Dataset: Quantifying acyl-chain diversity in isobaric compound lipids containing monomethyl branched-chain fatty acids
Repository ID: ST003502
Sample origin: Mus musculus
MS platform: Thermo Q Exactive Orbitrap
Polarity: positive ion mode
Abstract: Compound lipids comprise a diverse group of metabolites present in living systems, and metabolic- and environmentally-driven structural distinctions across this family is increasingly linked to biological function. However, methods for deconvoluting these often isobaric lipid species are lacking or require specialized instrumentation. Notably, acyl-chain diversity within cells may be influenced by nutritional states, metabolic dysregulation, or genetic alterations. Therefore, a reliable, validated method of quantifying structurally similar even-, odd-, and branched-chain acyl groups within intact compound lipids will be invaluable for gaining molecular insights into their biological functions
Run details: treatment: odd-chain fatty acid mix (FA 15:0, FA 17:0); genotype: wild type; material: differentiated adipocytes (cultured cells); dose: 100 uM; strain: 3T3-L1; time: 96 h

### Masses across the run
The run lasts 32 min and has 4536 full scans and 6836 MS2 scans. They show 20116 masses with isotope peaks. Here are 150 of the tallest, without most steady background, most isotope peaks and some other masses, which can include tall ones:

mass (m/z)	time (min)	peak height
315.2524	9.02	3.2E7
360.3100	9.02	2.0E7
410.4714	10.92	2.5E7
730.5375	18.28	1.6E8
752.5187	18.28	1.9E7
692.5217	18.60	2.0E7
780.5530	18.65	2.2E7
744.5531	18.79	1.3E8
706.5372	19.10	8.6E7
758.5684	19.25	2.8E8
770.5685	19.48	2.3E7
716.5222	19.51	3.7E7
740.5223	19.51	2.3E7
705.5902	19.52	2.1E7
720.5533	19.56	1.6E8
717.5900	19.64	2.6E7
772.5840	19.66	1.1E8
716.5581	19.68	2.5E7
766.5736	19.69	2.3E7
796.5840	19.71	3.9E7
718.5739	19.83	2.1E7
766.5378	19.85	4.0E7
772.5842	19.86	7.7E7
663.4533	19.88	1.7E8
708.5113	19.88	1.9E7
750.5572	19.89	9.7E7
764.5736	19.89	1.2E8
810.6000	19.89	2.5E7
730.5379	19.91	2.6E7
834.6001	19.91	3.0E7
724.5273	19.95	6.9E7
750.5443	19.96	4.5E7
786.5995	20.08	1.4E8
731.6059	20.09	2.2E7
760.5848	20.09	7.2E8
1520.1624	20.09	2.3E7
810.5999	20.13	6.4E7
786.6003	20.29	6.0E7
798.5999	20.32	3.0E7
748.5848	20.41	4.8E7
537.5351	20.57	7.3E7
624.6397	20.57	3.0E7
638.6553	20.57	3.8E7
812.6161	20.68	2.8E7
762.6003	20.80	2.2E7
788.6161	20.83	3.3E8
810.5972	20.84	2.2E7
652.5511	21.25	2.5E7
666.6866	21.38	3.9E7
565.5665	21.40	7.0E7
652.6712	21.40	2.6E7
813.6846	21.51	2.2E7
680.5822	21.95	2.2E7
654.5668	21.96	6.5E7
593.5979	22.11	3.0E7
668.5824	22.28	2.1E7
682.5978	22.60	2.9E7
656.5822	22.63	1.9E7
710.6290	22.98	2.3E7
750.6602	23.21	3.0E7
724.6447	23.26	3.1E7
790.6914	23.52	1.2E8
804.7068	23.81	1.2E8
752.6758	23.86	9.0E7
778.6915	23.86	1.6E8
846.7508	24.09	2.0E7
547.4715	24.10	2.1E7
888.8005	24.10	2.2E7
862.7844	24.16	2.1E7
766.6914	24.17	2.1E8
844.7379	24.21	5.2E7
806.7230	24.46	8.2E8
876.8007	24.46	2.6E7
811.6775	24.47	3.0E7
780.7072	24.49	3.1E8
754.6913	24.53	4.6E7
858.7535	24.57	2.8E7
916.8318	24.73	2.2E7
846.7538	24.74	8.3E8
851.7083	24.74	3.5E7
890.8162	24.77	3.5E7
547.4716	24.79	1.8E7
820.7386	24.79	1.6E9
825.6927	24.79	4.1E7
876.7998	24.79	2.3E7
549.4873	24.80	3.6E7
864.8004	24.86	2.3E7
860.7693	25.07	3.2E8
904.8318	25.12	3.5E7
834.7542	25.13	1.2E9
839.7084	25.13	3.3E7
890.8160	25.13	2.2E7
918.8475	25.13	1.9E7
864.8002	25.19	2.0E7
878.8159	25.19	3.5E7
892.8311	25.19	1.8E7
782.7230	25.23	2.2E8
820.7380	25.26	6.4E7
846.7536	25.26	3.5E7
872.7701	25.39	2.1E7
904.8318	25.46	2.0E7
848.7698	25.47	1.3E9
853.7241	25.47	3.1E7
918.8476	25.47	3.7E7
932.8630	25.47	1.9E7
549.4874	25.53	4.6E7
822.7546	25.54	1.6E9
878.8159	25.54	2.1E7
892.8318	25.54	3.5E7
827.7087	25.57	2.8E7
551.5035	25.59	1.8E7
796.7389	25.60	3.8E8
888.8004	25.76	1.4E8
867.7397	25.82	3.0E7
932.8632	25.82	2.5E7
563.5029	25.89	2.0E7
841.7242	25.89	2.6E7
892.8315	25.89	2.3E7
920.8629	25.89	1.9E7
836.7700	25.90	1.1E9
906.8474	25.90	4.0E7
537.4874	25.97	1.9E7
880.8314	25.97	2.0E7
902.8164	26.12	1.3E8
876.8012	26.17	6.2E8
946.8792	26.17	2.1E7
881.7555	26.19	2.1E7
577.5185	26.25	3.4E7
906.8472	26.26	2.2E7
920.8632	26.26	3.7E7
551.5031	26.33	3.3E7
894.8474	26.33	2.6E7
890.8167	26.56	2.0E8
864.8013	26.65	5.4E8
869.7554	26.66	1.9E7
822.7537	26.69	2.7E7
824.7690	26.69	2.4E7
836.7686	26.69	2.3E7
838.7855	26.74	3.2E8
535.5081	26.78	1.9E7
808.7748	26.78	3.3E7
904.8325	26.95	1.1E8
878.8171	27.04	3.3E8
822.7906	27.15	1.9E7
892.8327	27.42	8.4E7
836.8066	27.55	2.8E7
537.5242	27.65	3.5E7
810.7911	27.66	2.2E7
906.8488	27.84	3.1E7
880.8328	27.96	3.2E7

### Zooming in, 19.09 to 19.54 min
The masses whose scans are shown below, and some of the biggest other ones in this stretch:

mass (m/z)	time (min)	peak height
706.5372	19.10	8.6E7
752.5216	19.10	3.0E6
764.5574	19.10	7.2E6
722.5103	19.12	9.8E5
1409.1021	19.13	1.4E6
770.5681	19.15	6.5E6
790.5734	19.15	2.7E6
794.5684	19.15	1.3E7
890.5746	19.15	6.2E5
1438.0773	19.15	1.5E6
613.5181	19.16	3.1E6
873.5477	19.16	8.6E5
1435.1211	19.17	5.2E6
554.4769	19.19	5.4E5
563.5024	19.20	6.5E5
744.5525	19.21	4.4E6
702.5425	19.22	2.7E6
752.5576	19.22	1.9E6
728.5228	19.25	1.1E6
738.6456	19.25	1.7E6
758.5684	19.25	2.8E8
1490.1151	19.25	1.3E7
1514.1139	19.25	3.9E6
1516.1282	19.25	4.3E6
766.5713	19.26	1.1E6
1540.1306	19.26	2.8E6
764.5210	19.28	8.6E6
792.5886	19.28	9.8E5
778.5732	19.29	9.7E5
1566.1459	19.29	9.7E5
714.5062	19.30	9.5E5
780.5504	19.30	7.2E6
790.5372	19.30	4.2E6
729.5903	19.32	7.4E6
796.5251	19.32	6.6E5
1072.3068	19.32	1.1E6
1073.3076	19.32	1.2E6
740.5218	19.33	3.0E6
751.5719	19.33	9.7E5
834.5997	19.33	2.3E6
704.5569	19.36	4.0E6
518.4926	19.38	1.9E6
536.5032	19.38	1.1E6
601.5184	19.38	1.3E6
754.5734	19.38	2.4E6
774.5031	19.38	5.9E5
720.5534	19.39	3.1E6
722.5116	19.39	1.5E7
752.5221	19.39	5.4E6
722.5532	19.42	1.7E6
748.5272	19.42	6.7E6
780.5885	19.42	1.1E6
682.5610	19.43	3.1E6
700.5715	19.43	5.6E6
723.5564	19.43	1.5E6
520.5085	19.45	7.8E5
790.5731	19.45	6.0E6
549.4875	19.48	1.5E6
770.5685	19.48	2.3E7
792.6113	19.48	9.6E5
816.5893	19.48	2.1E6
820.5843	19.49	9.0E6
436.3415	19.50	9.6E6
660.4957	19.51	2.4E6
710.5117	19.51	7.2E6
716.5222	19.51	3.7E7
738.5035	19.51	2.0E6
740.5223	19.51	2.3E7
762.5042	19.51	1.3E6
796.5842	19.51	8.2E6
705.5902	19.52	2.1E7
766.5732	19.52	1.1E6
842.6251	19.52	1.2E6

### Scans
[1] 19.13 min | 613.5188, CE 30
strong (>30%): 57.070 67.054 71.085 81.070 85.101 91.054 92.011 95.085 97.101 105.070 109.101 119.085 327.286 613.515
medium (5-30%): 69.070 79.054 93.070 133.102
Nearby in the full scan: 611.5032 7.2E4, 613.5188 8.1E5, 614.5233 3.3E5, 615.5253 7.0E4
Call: The ion is C40H69O4+. Class: Glycerolipids.
Assigned peaks:
- 57.070 C4H9+
- 67.054 C5H7+
- 69.070 C5H9+
- 71.085 C5H11+
- 79.054 C6H7+
- 81.070 C6H9+
- 85.101 C6H13+
- 91.054 C7H7+
- 93.070 C7H9+
- 95.085 C7H11+
- 97.101 C7H13+
- 105.070 C8H9+
- 109.101 C8H13+
- 119.085 C9H11+
- 133.102 C10H13+
- 613.515 C40H69O4+ precursor

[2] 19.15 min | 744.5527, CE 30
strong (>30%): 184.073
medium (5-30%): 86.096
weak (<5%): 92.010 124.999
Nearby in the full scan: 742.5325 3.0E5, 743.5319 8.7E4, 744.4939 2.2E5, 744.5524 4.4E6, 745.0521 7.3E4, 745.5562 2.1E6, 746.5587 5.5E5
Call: The ion is C41H79NO8P+. Class: Glycerophospholipids.
Assigned peaks:
- 86.096 C5H12N+
- 184.073 C5H15NO4P+

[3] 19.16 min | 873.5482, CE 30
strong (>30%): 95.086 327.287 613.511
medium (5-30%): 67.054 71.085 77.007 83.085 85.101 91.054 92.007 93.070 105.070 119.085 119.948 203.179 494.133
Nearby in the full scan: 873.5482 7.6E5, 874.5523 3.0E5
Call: Best ion formula, uncertain: C46H82O13P+. Class: Glycerophospholipids.
Assigned peaks:
- 67.054 C5H7+
- 71.085 C5H11+
- 83.085 C6H11+
- 85.101 C6H13+
- 91.054 C7H7+
- 93.070 C7H9+
- 95.086 C7H11+
- 105.070 C8H9+
- 119.085 C9H11+
- 203.179 C15H23+

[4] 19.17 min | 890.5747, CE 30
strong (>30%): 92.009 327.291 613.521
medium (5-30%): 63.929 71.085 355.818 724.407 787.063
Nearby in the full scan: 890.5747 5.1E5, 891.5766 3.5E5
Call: Best ion formula, uncertain: C46H85NO13P+.
Assigned peaks:
- 71.085 C5H11+
- 327.291 C23H37N+•
- 613.521 C43H67NO+•

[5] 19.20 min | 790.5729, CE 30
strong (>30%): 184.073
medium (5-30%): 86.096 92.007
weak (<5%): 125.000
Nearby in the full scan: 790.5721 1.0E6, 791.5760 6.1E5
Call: Level 3: PC O-38:7 | C46H80NO7P | [M+H]+. Sum composition; the individual chains are not resolved.
Assigned peaks:
- 86.096 C5H12N+
- 184.073 C5H15NO4P+

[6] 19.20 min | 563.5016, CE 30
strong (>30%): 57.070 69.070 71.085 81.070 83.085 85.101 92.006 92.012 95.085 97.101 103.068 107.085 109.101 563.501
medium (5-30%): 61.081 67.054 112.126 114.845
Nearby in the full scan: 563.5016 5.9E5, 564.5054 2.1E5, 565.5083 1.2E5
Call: Likely formula C36H68O5 ([M+H-H2O]+, ion C36H67O4+).
Assigned peaks:
- 57.070 C4H9+
- 67.054 C5H7+
- 69.070 C5H9+
- 71.085 C5H11+
- 81.070 C6H9+
- 83.085 C6H11+
- 85.101 C6H13+
- 95.085 C7H11+
- 97.101 C7H13+
- 107.085 C8H11+
- 109.101 C8H13+
- 563.501 C36H67O4+ precursor

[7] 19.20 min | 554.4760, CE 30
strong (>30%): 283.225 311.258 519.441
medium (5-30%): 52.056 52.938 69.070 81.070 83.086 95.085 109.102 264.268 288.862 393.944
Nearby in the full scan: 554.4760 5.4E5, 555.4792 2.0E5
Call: The ion is C33H64NO5+. Class: Glycerolipids.
Assigned peaks:
- 69.070 C5H9+
- 81.070 C6H9+
- 83.086 C6H11+
- 95.085 C7H11+
- 264.268 C18H34N+
- 311.258 C19H35O3+
- 519.441 C33H59O4+

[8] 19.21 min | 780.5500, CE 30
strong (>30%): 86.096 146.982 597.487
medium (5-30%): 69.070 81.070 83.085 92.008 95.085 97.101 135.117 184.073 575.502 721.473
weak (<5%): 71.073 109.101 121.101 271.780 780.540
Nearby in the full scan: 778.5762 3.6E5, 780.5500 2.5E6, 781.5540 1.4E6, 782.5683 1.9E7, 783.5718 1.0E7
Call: Likely formula C42H80NO8P ([M+Na]+, ion C42H80NNaO8P+). Class: Glycerophospholipids.
Assigned peaks:
- 69.070 C5H9+
- 81.070 C6H9+
- 83.085 C6H11+
- 86.096 C5H12N+
- 95.085 C7H11+
- 97.101 C7H13+
- 121.101 C9H13+
- 135.117 C10H15+
- 146.982 C2H5NaO4P+
- 575.502 C37H67O4+
- 597.487 C39H65O4+

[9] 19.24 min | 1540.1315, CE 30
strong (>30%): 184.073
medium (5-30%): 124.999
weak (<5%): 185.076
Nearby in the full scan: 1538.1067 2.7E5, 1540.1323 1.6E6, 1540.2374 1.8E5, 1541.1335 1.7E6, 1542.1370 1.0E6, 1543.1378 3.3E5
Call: Best ion formula, uncertain: C86H161N2O16P2+.
Assigned peaks:
- 124.999 C2H6O4P+
- 184.073 C5H15NO4P+

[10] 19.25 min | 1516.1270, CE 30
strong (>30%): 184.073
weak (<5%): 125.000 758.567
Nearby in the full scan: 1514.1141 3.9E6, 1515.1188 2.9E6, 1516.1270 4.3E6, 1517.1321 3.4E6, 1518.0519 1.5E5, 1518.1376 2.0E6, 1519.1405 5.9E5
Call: Likely the lipid PC 34:2 (C42H80NO8P, [2M+H]+). This ion alone may not settle the call.
Assigned peaks:
- 125.000 C2H6O4P+
- 184.073 C5H15NO4P+

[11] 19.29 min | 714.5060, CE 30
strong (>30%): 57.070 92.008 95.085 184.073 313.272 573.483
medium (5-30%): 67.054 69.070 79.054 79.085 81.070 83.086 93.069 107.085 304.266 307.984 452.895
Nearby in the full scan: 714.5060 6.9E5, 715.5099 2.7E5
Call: The ion is C39H73NO8P+. Class: Glycerophospholipids.
Assigned peaks:
- 57.070 C4H9+
- 67.054 C5H7+
- 69.070 C5H9+
- 79.054 C6H7+
- 81.070 C6H9+
- 83.086 C6H11+
- 93.069 C7H9+
- 95.085 C7H11+
- 107.085 C8H11+
- 184.073 C5H15NO4P+
- 313.272 C19H37O3+

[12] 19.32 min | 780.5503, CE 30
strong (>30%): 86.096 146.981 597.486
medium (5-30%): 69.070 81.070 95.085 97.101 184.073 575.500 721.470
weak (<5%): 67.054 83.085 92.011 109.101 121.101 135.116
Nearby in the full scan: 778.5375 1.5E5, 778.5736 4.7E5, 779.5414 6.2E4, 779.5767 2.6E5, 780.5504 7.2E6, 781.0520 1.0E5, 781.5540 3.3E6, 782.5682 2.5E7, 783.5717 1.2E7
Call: Likely formula C42H80NO8P ([M+Na]+, ion C42H80NNaO8P+). Class: Glycerophospholipids.
Assigned peaks:
- 69.070 C5H9+
- 81.070 C6H9+
- 83.085 C6H11+
- 86.096 C5H12N+
- 95.085 C7H11+
- 97.101 C7H13+
- 121.101 C9H13+
- 146.981 C2H5NaO4P+

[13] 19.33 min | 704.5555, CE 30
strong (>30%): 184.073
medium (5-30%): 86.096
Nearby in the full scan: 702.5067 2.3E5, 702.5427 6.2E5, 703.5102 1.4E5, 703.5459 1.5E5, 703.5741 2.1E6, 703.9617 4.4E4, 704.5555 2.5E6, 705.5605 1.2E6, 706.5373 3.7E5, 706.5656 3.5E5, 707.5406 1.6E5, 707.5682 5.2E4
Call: ether phosphatidylcholine; PC O-31:1; C39H78NO7P; [M+H]+.
Assigned peaks:
- 86.096 C5H12N+
- 184.073 C5H15NO4P+

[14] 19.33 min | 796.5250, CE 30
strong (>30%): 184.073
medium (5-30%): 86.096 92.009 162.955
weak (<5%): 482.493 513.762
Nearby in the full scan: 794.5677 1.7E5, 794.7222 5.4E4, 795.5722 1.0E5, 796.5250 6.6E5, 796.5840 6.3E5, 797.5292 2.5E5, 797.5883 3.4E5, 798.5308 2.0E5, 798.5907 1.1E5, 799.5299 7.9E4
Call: Elutes with scan 8, and together they fit one molecule, C42H80NO8P, as [M+Na]+ there and [M+K]+ here. Likely the lipid PC 34:2 (C42H80NO8P, [M+K]+). This ion alone may not settle the call.
Assigned peaks:
- 86.096 C5H12N+
- 162.955 C2H5KO4P+

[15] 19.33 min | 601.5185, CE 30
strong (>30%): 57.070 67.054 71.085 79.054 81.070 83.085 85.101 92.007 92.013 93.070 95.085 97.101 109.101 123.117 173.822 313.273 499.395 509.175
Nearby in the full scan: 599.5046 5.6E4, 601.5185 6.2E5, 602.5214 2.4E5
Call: Best ion formula, uncertain: C39H69O4+.
Assigned peaks:
- 57.070 C4H9+
- 67.054 C5H7+
- 71.085 C5H11+
- 79.054 C6H7+
- 81.070 C6H9+
- 83.085 C6H11+
- 85.101 C6H13+
- 93.070 C7H9+
- 95.085 C7H11+
- 97.101 C7H13+
- 109.101 C8H13+
- 123.117 C9H15+
- 313.273 C19H37O3+

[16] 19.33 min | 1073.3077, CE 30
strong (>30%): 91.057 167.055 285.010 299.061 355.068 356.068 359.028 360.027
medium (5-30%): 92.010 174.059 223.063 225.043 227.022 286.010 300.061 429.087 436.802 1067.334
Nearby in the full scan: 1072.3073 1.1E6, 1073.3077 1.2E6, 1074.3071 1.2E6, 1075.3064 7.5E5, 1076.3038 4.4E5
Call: Likely siloxane background ion.

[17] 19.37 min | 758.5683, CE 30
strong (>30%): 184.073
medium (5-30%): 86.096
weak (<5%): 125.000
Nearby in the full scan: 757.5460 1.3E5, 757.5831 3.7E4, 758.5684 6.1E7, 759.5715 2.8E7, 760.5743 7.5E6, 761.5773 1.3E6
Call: Comes out with scan 10, and the two masses fit one molecule, C42H80NO8P, as [2M+H]+ there and [M+H]+ here. Lipid PC 34:2 (C42H80NO8P, [M+H]+); chains and positions are not fixed.
Assigned peaks:
- 86.096 C5H12N+
- 184.073 C5H15NO4P+

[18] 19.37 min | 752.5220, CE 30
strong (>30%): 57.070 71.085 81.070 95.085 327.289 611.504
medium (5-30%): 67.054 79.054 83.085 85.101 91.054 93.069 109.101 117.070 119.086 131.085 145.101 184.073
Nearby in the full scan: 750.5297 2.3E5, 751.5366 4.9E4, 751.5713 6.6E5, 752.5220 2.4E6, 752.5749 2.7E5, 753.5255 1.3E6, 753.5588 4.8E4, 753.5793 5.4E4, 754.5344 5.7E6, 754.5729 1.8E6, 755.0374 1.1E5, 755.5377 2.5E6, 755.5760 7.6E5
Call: Best ion formula, uncertain: C42H75NO8P+. Class: Glycerophospholipids.
Assigned peaks:
- 57.070 C4H9+
- 67.054 C5H7+
- 71.085 C5H11+
- 79.054 C6H7+
- 81.070 C6H9+
- 83.085 C6H11+
- 85.101 C6H13+
- 91.054 C7H7+
- 93.069 C7H9+
- 95.085 C7H11+
- 109.101 C8H13+
- 117.070 C9H9+
- 119.086 C9H11+
- 131.085 C10H11+
- 145.101 C11H13+
- 184.073 C5H15NO4P+
- 327.289 C20H39O3+
- 611.504 C40H67O4+

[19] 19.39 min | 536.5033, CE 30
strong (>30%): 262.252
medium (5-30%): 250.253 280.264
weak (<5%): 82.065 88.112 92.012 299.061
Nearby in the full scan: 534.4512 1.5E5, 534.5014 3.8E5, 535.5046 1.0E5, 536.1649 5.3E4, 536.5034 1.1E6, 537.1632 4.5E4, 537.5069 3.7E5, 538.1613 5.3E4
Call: Tentatively the lipid Cer 34:2;O2 (C34H65NO3, [M+H]+).
Assigned peaks:
- 250.253 C17H32N+
- 262.252 C18H32N+

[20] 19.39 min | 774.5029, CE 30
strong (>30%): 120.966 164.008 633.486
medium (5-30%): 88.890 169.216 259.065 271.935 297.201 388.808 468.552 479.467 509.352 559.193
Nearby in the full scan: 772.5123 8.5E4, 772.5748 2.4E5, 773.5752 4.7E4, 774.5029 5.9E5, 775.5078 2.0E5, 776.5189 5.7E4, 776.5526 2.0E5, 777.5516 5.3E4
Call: Best ion formula, uncertain: C42H74NNaO8P+. This ion alone may not settle the call.

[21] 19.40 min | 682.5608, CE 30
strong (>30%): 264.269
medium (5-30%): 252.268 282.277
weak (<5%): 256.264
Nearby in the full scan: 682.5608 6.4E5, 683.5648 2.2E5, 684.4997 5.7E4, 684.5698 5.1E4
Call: Likely the lipid HexCer 34:1;O2 (C40H77NO8, [M+H-H2O]+).
Assigned peaks:
- 252.268 C17H34N+
- 264.269 C18H34N+

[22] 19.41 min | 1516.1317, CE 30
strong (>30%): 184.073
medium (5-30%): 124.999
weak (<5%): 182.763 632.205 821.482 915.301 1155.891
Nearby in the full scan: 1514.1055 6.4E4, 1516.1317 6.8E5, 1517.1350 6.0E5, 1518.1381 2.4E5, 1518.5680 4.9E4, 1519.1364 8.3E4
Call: Lipid PC 34:2 (C42H80NO8P, [2M+H]+); chains and positions are not fixed. This ion alone may not settle the call.
Assigned peaks:
- 124.999 C2H6O4P+
- 184.073 C5H15NO4P+

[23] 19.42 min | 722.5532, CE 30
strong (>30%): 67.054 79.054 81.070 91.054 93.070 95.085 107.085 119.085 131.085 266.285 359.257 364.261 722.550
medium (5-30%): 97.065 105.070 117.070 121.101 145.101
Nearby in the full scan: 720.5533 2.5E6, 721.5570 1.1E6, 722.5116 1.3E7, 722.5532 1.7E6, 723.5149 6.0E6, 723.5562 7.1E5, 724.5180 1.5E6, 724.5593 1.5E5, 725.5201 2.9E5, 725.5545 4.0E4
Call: By mass alone: 145.101 C11H13+, 131.085 C10H11+, 121.101 C9H13+, 119.085 C9H11+, 117.070 C9H9+, 107.085 C8H11+, 105.070 C8H9+, 97.065 C6H9O+, 95.085 C7H11+, 93.070 C7H9+, 91.054 C7H7+, 81.070 C6H9+, 79.054 C6H7+, 67.054 C5H7+. Often a marker: 91.054 (benzyl or tropylium); isomers are possible. No confident formula. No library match. The spectrum may be mixed.

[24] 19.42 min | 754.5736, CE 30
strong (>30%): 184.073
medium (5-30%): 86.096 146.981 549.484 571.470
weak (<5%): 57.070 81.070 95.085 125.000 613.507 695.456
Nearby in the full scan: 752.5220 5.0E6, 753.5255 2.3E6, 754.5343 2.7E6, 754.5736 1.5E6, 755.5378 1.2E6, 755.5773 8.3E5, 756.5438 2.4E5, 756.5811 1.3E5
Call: Best ion formula, uncertain: C43H81NO7P+. The spectrum may be mixed.
Assigned peaks:
- 86.096 C5H12N+
- 184.073 C5H15NO4P+
- 571.470 C37H63O4+

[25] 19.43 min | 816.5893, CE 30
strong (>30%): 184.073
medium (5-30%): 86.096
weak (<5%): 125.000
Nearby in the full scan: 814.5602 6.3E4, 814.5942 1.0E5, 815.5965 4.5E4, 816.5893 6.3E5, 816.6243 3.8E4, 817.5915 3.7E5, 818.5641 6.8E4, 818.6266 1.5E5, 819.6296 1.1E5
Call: Best ion formula, uncertain: C46H84NNaO7P+. Class: Glycerophospholipids.
Assigned peaks:
- 86.096 C5H12N+

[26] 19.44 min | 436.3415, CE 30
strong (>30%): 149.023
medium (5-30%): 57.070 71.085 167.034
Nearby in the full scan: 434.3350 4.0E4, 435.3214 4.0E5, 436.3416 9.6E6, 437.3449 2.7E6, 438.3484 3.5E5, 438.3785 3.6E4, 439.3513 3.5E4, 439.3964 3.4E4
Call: Likely formula C26H42O4 ([M+NH4]+, ion C26H46NO4+). Class: Benzene and substituted derivatives.
Ranked candidates for C26H42O4 [M+NH4]+:
- Dinonyl phthalate, CCCCCCCCCOC(=O)c1ccccc1C(=O)OCCCCCCCCC (0.11)
- Octyl decyl phthalate, CCCCCCCCCCOC(=O)c1ccccc1C(=O)OCCCCCCCC (0.05)
- 1-O-heptyl 2-O-undecyl benzene-1,2-dicarboxylate, CCCCCCCCCCCOC(=O)c1ccccc1C(=O)OCCCCCCC (0.04)
- bis(2-ethylheptyl) benzene-1,2-dicarboxylate, CCCCCC(CC)COC(=O)c1ccccc1C(=O)OCC(CC)CCCCC (0.03)
- something else (0.77)
Assigned peaks:
- 57.070 C4H9+
- 71.085 C5H11+
- 149.023 C8H5O3+
- 167.034 C8H7O4+

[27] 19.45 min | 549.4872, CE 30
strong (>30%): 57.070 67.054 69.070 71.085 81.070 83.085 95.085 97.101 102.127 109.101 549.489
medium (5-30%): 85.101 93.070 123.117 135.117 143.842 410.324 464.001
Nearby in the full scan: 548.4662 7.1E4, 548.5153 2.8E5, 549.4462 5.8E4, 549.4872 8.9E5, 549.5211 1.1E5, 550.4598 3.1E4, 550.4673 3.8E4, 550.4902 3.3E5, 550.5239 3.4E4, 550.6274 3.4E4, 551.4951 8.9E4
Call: The ion is C35H65O4+. Class: Glycerolipids.
Assigned peaks:
- 57.070 C4H9+
- 67.054 C5H7+
- 69.070 C5H9+
- 71.085 C5H11+
- 81.070 C6H9+
- 83.085 C6H11+
- 85.101 C6H13+
- 93.070 C7H9+
- 95.085 C7H11+
- 97.101 C7H13+
- 109.101 C8H13+
- 123.117 C9H15+
- 135.117 C10H15+
- 549.489 C35H65O4+ precursor

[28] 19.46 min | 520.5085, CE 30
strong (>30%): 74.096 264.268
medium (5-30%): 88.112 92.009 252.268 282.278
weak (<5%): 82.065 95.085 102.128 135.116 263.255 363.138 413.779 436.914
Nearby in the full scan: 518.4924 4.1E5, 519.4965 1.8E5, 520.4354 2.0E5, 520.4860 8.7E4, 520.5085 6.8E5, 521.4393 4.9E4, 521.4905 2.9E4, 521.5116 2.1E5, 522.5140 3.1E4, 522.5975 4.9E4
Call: [M+H-H2O]+ of Cer 18:1;O2/16:0, C34H67NO3 (rule-based lipid annotation).
Assigned peaks:
- 74.096 C4H12N+
- 88.112 C5H14N+
- 252.268 C17H34N+
- 264.268 C18H34N+
- 282.278 C18H36NO+

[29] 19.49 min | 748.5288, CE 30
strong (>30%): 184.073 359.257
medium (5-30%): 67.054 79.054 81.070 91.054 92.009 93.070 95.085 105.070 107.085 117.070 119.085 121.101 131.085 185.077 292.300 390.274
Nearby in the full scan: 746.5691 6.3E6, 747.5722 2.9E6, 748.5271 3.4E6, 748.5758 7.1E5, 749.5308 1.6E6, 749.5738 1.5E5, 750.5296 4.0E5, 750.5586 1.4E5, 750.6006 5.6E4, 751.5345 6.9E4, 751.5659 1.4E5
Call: The ion is C43H75NO7P+. Class: Glycerophospholipids.
Assigned peaks:
- 67.054 C5H7+
- 79.054 C6H7+
- 81.070 C6H9+
- 91.054 C7H7+
- 93.070 C7H9+
- 95.085 C7H11+
- 105.070 C8H9+
- 107.085 C8H11+
- 117.070 C9H9+
- 119.085 C9H11+
- 121.101 C9H13+
- 131.085 C10H11+
- 184.073 C5H15NO4P+
- 292.300 C20H38N+
- 359.257 C23H35O3+

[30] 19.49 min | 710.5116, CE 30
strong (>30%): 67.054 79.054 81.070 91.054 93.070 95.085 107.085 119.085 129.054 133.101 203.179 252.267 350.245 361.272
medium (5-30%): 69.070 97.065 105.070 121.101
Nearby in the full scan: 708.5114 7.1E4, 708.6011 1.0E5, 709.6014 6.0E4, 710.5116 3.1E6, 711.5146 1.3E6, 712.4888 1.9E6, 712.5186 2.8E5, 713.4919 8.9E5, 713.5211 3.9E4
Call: The ion is C40H73NO7P+. Class: Glycerophospholipids.
Assigned peaks:
- 67.054 C5H7+
- 69.070 C5H9+
- 79.054 C6H7+
- 81.070 C6H9+
- 91.054 C7H7+
- 93.070 C7H9+
- 95.085 C7H11+
- 97.065 C6H9O+
- 105.070 C8H9+
- 107.085 C8H11+
- 119.085 C9H11+
- 121.101 C9H13+
- 129.054 C6H9O3+
- 133.101 C10H13+
- 203.179 C15H23+
- 252.267 C17H34N+
- 350.245 C17H37NO4P+

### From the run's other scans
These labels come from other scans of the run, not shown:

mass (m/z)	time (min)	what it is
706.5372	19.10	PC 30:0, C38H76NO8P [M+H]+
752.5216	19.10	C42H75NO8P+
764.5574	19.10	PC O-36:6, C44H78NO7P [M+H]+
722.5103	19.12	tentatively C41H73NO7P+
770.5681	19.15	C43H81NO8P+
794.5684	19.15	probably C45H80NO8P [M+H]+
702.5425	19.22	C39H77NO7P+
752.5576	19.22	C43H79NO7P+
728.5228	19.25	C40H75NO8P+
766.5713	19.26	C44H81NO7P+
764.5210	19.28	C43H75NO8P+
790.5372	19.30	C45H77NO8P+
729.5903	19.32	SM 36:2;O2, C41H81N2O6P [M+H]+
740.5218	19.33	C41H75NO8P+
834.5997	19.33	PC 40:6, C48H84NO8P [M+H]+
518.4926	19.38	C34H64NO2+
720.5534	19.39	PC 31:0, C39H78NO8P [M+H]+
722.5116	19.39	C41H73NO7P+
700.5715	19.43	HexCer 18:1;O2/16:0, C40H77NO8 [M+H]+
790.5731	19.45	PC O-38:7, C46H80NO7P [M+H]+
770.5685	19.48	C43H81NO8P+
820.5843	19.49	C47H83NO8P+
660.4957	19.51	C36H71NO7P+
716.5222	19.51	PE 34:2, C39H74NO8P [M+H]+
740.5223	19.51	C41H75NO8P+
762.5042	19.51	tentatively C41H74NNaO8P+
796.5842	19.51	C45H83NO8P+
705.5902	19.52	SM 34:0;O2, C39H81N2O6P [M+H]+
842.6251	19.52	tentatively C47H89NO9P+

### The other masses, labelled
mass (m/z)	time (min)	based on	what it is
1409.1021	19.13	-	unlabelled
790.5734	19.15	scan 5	PC O-38:7, C46H80NO7P [M+H]+
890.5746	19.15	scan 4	tentatively C46H85NO13P+
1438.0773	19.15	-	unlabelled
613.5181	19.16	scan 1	C40H69O4+
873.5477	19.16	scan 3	tentatively C46H82O13P+
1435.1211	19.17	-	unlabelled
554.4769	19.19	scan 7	C33H64NO5+
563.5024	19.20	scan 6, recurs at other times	probably C36H68O5 [M+H-H2O]+ (perhaps background, or a peak's tail)
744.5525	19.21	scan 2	C41H79NO8P+
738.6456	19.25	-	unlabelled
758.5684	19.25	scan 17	PC 34:2, C42H80NO8P [M+H]+
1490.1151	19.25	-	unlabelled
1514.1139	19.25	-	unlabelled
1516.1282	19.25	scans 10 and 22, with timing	probably [2M+H]+ of the molecule that gives 758.5684 (PC 34:2)
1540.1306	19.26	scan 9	tentatively C86H161N2O16P2+
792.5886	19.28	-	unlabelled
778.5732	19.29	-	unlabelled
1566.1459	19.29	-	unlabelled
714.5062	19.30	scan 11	C39H73NO8P+
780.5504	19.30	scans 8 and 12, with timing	probably [M+Na]+ of the molecule that gives 796.5251 (likely PC 34:2)
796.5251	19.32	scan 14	likely PC 34:2, C42H80NO8P [M+K]+
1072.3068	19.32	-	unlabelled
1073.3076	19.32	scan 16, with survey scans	probably an isotope peak of 1072.3068
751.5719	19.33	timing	probably [M+Na]+ of the molecule that gives 729.5903 (SM 36:2;O2)
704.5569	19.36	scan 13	PC O-31:1, C39H78NO7P [M+H]+
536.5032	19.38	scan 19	tentatively Cer 34:2;O2, C34H65NO3 [M+H]+
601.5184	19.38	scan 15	tentatively C39H69O4+
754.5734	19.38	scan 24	tentatively C43H81NO7P+ (the spectrum may be mixed)
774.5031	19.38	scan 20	tentatively C42H74NNaO8P+
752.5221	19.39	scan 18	tentatively C42H75NO8P+
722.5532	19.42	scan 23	unlabelled
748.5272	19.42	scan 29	C43H75NO7P+
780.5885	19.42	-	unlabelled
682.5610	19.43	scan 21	likely HexCer 34:1;O2, C40H77NO8 [M+H-H2O]+
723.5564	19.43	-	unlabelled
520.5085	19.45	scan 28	Cer 18:1;O2/16:0, C34H67NO3 [M+H-H2O]+
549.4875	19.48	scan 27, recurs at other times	C35H65O4+ (perhaps background, or a peak's tail)
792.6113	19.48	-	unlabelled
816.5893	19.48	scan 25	tentatively C46H84NNaO7P+
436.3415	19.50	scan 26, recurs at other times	probably C26H42O4 [M+NH4]+ (perhaps background, or a peak's tail)
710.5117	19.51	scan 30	C40H73NO7P+
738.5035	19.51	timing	probably [M+Na]+ of the molecule that gives 716.5222 (PE 34:2)
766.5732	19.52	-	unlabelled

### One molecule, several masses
- At 19.25 min, 2 masses probably come from one molecule, PC 34:2 (C42H80NO8P): 758.5684 [M+H]+ and 1516.1282 [2M+H]+.
- At 19.32 min, 2 masses probably come from one molecule, likely PC 34:2 (C42H80NO8P): 796.5251 [M+K]+ and 780.5504 [M+Na]+.
- At 19.32 min, 2 masses probably come from one molecule, SM 36:2;O2 (C41H81N2O6P): 729.5903 [M+H]+ and 751.5719 [M+Na]+.
- At 19.51 min, 2 masses probably come from one molecule, PE 34:2 (C39H74NO8P): 716.5222 [M+H]+ and 738.5035 [M+Na]+.